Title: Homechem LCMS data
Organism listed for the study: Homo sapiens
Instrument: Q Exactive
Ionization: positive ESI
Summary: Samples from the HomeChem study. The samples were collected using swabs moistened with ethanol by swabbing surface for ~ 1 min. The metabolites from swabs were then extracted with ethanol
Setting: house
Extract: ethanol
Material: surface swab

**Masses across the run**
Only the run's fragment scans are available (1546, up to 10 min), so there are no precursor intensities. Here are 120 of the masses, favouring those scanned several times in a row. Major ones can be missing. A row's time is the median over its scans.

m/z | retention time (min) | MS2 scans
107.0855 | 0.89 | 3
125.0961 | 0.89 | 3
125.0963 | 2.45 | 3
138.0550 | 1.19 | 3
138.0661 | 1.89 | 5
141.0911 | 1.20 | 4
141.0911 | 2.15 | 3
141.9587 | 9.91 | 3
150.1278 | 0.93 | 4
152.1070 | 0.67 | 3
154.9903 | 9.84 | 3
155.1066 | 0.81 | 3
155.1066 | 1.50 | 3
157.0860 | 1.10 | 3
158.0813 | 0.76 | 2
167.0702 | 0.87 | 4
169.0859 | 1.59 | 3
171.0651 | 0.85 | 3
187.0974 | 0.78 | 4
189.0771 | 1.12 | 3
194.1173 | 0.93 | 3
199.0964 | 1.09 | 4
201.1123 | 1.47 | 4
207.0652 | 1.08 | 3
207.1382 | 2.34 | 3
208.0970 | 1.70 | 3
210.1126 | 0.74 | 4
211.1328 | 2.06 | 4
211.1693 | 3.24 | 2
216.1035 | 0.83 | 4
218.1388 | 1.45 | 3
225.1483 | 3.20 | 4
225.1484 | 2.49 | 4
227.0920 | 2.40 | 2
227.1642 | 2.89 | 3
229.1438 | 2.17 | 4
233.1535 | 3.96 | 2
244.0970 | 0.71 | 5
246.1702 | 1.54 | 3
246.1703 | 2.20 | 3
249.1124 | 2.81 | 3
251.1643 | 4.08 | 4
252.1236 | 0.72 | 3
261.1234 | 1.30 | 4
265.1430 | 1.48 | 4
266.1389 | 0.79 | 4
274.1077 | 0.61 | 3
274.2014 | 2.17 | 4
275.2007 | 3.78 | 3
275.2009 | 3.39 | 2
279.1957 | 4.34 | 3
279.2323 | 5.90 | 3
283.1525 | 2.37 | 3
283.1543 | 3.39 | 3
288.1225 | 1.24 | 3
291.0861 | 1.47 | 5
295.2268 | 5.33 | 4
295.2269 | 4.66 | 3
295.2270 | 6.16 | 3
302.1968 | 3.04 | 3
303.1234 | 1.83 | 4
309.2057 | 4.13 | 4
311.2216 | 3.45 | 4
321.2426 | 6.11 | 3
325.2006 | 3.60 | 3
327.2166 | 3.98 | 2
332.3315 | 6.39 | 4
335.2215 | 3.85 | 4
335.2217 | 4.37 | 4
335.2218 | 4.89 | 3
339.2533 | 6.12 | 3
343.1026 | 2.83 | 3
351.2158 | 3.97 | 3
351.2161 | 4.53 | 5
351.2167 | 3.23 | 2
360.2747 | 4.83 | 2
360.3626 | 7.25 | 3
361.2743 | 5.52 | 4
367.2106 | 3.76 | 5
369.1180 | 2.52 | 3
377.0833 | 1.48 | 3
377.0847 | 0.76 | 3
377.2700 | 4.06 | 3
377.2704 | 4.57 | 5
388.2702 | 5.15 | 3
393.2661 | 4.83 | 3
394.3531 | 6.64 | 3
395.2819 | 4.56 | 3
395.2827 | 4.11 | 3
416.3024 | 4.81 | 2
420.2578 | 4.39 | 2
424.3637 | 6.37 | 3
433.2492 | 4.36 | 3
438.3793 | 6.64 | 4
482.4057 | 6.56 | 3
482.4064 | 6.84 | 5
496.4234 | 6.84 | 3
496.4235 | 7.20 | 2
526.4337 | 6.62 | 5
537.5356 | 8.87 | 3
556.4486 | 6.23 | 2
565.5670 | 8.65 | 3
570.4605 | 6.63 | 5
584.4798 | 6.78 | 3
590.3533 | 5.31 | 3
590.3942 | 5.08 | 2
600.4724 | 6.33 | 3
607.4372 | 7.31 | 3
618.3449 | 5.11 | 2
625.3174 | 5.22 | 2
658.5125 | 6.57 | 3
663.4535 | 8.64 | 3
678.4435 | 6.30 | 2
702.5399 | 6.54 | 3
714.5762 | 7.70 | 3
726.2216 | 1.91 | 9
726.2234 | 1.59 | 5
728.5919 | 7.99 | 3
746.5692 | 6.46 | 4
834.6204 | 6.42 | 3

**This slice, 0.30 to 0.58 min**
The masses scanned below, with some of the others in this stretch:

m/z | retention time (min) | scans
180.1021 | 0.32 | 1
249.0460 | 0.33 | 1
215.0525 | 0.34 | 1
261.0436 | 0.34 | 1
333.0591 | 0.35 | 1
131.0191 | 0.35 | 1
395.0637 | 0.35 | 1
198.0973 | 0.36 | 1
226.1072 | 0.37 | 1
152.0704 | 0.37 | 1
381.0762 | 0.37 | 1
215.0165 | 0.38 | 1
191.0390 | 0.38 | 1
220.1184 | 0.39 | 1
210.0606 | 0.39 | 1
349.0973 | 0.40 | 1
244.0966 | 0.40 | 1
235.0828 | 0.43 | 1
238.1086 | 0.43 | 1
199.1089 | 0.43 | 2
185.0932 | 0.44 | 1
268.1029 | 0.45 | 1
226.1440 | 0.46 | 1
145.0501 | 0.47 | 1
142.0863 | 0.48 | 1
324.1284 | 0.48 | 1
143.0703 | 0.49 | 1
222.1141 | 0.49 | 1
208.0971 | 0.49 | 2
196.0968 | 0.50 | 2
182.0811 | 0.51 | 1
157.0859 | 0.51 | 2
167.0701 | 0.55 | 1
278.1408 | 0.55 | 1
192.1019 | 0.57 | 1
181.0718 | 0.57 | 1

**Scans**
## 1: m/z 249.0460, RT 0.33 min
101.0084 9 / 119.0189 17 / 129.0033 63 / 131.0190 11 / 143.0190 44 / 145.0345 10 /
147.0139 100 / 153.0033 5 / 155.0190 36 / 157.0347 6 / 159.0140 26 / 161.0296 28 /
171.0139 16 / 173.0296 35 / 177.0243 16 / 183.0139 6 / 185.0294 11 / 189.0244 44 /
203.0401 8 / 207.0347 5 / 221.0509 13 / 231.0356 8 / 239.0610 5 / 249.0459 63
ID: Neutral losses: CO to 221.0509, C2H4O2 to 189.0244, CH2O2 + H2O to 185.0294.

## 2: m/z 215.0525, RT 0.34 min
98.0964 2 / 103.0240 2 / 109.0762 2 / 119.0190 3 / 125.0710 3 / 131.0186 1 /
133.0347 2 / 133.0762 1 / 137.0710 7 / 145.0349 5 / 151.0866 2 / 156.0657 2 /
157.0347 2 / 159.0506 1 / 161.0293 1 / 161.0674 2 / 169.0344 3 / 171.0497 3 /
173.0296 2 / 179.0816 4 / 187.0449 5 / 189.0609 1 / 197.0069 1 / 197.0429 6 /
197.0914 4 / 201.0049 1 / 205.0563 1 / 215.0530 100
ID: Neutral losses: H2O to 197.0429.

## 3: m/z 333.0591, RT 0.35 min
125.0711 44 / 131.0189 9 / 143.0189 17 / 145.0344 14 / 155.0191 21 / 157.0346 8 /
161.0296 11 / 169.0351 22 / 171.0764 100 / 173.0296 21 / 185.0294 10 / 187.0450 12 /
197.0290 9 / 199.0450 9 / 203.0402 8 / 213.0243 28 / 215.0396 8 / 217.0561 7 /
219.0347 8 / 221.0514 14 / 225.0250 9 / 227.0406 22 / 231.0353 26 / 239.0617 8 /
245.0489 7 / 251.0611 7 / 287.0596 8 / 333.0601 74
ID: Small ions: 171.0764 C7H11N2O3+, 125.0711 C6H9N2O+.

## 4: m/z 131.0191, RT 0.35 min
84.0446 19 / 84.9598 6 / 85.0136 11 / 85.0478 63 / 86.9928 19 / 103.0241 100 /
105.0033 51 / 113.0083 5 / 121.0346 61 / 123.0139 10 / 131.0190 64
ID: Reads as magnesium adduct ion (MgC3H7O4+). Confidence 0.56.

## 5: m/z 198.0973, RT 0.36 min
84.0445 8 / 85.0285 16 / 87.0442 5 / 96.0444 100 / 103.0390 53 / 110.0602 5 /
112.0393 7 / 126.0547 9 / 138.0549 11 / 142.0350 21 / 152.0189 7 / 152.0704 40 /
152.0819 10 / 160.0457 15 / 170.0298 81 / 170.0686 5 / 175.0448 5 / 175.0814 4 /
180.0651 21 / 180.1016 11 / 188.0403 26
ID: Ion formula probably C6H16NO6+.

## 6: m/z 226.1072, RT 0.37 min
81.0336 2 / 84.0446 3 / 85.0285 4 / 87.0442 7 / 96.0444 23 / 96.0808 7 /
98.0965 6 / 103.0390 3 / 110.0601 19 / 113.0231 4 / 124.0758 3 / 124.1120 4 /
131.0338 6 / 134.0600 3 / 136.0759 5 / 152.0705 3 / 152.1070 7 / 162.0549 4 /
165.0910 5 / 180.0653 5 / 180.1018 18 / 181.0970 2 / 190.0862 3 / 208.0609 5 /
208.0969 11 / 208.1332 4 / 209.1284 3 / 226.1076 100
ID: C11H16NO4+; most likely C11H15NO4 as [M+H]+. No structure assigned. Confidence 0.84.
Ranked candidates for C11H15NO4 [M+H]+:
2-(2,5-dimethylpyrrol-1-yl)pentanedioic acid, Cc1ccc(C)n1C(CCC(=O)O)C(=O)O, p=0.21
none of these, p=0.79
Peaks:
226.1076: C11H16NO4+ precursor
208.0969: C11H14NO3+
190.0862: C11H12NO2+
180.1018: C10H14NO2+
180.0653: C9H10NO3+
165.0910: C10H13O2+
162.0549: C9H8NO2+
152.1070: C9H14NO+
152.0705: C8H10NO2+
136.0759: C8H10NO+
134.0600: C8H8NO+
131.0338: C5H7O4+
124.1120: C8H14N+
124.0758: C7H10NO+
113.0231: C5H5O3+
110.0601: C6H8NO+
103.0390: C4H7O3+
98.0965: C6H12N+
96.0808: C6H10N+
96.0444: C5H6NO+
87.0442: C4H7O2+
85.0285: C4H5O2+
84.0446: C4H6NO+
81.0336: C5H5O+

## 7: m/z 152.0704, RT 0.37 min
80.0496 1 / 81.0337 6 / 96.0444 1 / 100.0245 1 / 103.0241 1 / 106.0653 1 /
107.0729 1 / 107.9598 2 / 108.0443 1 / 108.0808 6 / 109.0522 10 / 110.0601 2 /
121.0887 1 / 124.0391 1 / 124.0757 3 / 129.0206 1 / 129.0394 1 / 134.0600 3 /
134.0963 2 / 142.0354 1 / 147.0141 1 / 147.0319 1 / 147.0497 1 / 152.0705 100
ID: Composition C8H10NO2+; not identified further. Confidence 1.00.
Peaks:
152.0705: C8H10NO2+ precursor
134.0600: C8H8NO+
124.0757: C7H10NO+
124.0391: C6H6NO2+
110.0601: C6H8NO+
109.0522: C6H7NO+•
108.0808: C7H10N+
108.0443: C6H6NO+
107.0729: C7H9N+•
106.0653: C7H8N+
96.0444: C5H6NO+
81.0337: C5H5O+
80.0496: C5H6N+

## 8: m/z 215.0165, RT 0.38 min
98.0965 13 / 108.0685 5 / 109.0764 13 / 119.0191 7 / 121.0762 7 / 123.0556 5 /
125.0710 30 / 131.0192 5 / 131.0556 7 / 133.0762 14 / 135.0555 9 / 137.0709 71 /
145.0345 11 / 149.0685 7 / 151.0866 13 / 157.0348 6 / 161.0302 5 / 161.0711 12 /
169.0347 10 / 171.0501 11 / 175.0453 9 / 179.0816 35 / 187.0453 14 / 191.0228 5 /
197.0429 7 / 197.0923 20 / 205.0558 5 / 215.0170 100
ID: Ion formula probably C6H8NaO7+. A better scan would help confirm this.

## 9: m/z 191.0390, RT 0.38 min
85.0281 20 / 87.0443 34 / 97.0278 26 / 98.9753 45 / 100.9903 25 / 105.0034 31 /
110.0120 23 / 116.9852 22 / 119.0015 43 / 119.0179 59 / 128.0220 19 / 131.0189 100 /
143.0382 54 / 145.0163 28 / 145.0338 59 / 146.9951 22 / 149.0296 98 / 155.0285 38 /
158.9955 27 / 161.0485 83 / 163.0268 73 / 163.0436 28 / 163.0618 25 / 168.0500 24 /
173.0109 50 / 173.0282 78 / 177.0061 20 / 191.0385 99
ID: Neutral losses: H2O to 173.0282, CO to 163.0436, CH2O2 to 145.0338, C2H4O2 to 131.0189. Small ions: 87.0443 C4H7O2+.

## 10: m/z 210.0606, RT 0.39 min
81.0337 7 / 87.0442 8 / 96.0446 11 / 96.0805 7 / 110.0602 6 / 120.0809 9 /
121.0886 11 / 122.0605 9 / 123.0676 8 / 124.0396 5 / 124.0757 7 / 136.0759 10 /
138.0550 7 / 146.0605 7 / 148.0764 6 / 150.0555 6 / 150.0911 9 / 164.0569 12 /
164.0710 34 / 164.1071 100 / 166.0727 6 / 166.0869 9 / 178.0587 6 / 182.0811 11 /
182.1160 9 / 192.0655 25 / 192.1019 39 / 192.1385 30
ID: Ion formula probably C6H12NO7+. Another ion of the same compound would help confirm this.

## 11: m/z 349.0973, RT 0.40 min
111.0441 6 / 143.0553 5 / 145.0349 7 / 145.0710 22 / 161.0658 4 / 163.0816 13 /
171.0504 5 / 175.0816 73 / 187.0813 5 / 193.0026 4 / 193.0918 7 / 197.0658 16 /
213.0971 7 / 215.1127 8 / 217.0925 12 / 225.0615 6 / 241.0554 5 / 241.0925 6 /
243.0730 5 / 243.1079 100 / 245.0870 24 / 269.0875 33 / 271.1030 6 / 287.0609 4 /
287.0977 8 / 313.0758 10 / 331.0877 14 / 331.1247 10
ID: Neutral losses: H2O to 331.0877. Small ions: 111.0441 C6H7O2+.

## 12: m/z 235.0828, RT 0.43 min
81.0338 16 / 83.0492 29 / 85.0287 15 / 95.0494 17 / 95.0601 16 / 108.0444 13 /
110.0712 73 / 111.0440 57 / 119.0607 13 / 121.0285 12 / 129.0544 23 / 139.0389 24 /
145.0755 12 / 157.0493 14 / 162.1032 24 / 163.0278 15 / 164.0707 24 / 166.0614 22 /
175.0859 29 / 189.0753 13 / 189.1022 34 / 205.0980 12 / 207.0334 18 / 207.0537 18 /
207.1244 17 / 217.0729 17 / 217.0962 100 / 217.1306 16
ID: Ion formula probably C10H11N4O3+. Confidence 0.57.
Peaks:
217.0729: C10H9N4O2+
166.0614: C7H8N3O2+
164.0707: C9H10NO2+
145.0755: C9H9N2+
139.0389: C7H7O3+
129.0544: C6H9O3+
121.0285: C7H5O2+
119.0607: C7H7N2+
111.0440: C6H7O2+
110.0712: C5H8N3+
108.0444: C6H6NO+
95.0601: C5H7N2+
95.0494: C6H7O+
85.0287: C4H5O2+
83.0492: C5H7O+
81.0338: C5H5O+

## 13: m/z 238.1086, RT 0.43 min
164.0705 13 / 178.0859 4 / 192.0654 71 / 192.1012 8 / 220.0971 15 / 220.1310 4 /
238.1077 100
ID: C12H16NO4+; most likely C12H15NO4 as [M+H]+. No structure assigned. Confidence 0.83.
Peaks:
238.1077: C12H16NO4+ precursor
220.0971: C12H14NO3+
192.1012: C11H14NO2+
192.0654: C10H10NO3+
178.0859: C10H12NO2+
164.0705: C9H10NO2+

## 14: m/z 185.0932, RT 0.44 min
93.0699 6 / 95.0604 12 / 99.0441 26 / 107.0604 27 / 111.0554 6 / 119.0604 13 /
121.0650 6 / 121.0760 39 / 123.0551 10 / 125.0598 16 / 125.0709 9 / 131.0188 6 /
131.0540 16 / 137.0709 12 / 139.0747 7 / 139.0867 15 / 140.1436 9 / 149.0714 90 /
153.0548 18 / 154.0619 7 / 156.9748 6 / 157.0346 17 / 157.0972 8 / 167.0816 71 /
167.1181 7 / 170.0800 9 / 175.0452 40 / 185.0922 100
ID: Neutral losses: H2O to 167.0816, 2 H2O to 149.0714, CH2O2 to 139.0867, CH2O2 + H2O to 121.0760. Small ions: 167.0816 C8H11N2O2+, 157.0972 C7H13N2O2+, 153.0548 C8H9O3+, 139.0867 C7H11N2O+, 137.0709 C7H9N2O+, 125.0709 C6H9N2O+, 125.0598 C7H9O2+, 123.0551 C6H7N2O+, 121.0760 C7H9N2+, 121.0650 C8H9O+, 119.0604 C7H7N2+, 111.0554 C5H7N2O+, 107.0604 C6H7N2+, 99.0441 C5H7O2+, 95.0604 C5H7N2+, 93.0699 C7H9+.

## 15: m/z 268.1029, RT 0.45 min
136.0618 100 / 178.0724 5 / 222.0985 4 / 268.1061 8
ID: Tentatively Adenosine, Nc1ncnc2c1ncn2C1OC(CO)C(O)C1O (C10H13N5O4, [M+H]+). Confidence 0.67. Likely class: Imidazopyrimidines.
Ranked candidates for C10H13N5O4 [M+H]+:
Adenosine, Nc1ncnc2c1ncn2C1OC(CO)C(O)C1O, p=0.67
none of these, p=0.33
Peaks:
268.1061: C10H14N5O4+ precursor
222.0985: C9H12N5O2+
178.0724: C7H8N5O+
136.0618: C5H6N5+

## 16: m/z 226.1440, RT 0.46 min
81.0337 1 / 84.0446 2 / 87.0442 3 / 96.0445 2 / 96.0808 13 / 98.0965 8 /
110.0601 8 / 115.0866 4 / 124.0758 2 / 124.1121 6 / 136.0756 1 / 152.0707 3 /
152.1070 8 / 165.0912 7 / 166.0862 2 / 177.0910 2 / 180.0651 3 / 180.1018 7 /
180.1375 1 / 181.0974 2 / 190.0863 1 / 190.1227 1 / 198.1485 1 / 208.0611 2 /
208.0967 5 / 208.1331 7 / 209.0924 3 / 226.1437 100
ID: C12H20NO3+; most likely C12H19NO3 as [M+H]+. No structure assigned. Confidence 0.82.
Peaks:
226.1437: C12H20NO3+ precursor
208.1331: C12H18NO2+
198.1485: C11H20NO2+
190.1227: C12H16NO+
180.1375: C11H18NO+
180.1018: C10H14NO2+
177.0910: C11H13O2+
166.0862: C9H12NO2+
165.0912: C10H13O2+
152.1070: C9H14NO+
152.0707: C8H10NO2+
136.0756: C8H10NO+
124.1121: C8H14N+
124.0758: C7H10NO+
110.0601: C6H8NO+
98.0965: C6H12N+
96.0808: C6H10N+
96.0445: C5H6NO+
87.0442: C4H7O2+
84.0446: C4H6NO+
81.0337: C5H5O+

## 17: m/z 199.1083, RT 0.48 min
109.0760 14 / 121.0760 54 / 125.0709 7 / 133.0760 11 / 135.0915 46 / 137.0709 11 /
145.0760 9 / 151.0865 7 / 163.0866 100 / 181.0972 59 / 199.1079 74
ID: C9H15N2O3+; most likely C9H14N2O3 as [M+H]+. No structure assigned. Confidence 0.99. Likely class: Diazines.
Ranked candidates for C9H14N2O3 [M+H]+:
2-Methyl-3-(2',3',4'-trihydroxybutyl)pyrazine, Cc1nccnc1CC(O)C(O)CO, p=0.26
4-(6-methylpyrazin-2-yl)butane-1,2,3-triol, Cc1cncc(CC(O)C(O)CO)n1, p=0.22
none of these, p=0.52
Peaks:
199.1079: C9H15N2O3+ precursor
181.0972: C9H13N2O2+
163.0866: C9H11N2O+
151.0865: C8H11N2O+
145.0760: C9H9N2+
137.0709: C7H9N2O+
135.0915: C8H11N2+
133.0760: C8H9N2+
125.0709: C6H9N2O+
121.0760: C7H9N2+
109.0760: C6H9N2+

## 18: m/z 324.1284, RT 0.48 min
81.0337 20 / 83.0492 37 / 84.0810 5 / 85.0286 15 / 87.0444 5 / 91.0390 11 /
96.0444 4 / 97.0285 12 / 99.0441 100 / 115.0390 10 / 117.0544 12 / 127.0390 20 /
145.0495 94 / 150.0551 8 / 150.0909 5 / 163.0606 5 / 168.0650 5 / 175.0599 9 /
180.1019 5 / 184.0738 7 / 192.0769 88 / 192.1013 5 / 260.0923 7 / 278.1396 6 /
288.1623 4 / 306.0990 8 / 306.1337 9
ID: Ion formula probably C12H22NO9+. Confidence 0.58.
Peaks:
192.1013: C11H14NO2+
180.1019: C10H14NO2+
175.0599: C7H11O5+
168.0650: C8H10NO3+
163.0606: C6H11O5+
150.0909: C9H12NO+
150.0551: C8H8NO2+
145.0495: C6H9O4+
127.0390: C6H7O3+
117.0544: C5H9O3+
115.0390: C5H7O3+
99.0441: C5H7O2+
97.0285: C5H5O2+
91.0390: C3H7O3+
87.0444: C4H7O2+
85.0286: C4H5O2+
83.0492: C5H7O+
81.0337: C5H5O+

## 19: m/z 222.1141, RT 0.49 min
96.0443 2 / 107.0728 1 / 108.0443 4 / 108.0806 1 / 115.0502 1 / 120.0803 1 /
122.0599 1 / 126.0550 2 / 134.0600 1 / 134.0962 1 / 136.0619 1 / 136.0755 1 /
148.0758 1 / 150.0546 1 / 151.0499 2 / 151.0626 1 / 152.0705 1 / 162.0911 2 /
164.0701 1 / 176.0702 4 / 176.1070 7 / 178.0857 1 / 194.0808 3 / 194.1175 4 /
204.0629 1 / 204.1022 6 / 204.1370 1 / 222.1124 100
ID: Small ions: 152.0705 C8H10NO2+, 136.0755 C8H10NO+, 134.0962 C9H12N+, 126.0550 C6H8NO2+, 122.0599 C7H8NO+, 108.0806 C7H10N+, 108.0443 C6H6NO+, 96.0443 C5H6NO+.

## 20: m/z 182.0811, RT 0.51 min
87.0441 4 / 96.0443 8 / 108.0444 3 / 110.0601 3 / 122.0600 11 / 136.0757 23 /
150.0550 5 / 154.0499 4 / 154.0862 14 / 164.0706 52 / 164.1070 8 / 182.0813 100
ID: Composition C9H12NO3+; not identified further. Confidence 0.99.
Peaks:
182.0813: C9H12NO3+ precursor
164.0706: C9H10NO2+
154.0862: C8H12NO2+
154.0499: C7H8NO3+
150.0550: C8H8NO2+
136.0757: C8H10NO+
122.0600: C7H8NO+
110.0601: C6H8NO+
108.0444: C6H6NO+
96.0443: C5H6NO+
87.0441: C4H7O2+

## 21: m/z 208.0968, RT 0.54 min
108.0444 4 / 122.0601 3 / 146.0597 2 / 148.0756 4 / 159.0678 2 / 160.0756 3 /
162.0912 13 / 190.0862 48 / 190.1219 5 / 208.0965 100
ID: Composition C11H14NO3+; not identified further. Confidence 1.00.
Peaks:
208.0965: C11H14NO3+ precursor
190.0862: C11H12NO2+
162.0912: C10H12NO+
160.0756: C10H10NO+
148.0756: C9H10NO+
146.0597: C9H8NO+
122.0601: C7H8NO+
108.0444: C6H6NO+

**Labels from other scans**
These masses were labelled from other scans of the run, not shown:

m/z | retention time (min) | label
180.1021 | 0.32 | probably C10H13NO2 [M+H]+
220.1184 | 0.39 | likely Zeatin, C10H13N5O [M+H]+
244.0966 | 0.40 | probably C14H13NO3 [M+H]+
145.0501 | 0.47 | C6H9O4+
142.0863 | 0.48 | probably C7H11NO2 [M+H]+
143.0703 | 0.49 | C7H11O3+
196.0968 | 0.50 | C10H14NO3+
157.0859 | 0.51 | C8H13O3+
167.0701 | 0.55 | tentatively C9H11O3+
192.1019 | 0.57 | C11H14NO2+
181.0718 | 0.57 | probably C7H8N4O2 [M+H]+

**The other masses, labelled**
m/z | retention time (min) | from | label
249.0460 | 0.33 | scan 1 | unlabelled
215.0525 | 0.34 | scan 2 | unlabelled
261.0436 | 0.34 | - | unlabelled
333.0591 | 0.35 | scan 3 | unlabelled
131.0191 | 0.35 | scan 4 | probably a magnesium adduct ion
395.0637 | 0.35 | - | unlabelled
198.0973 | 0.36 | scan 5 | tentatively C6H16NO6+
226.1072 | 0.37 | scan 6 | probably C11H15NO4 [M+H]+
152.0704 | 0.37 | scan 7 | C8H10NO2+
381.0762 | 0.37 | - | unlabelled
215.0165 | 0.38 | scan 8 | tentatively C6H8NaO7+
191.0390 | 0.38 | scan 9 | unlabelled
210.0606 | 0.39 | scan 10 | tentatively C6H12NO7+
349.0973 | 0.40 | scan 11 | unlabelled
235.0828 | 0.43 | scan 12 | tentatively C10H11N4O3+
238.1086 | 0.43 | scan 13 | probably C12H15NO4 [M+H]+
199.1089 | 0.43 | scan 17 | probably C9H14N2O3 [M+H]+
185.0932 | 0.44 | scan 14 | unlabelled
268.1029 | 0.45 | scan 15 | tentatively Adenosine, C10H13N5O4 [M+H]+
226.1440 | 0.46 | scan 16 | probably C12H19NO3 [M+H]+
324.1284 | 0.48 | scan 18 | tentatively C12H22NO9+
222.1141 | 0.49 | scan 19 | unlabelled
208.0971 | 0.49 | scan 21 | C11H14NO3+
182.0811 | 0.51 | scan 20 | C9H12NO3+
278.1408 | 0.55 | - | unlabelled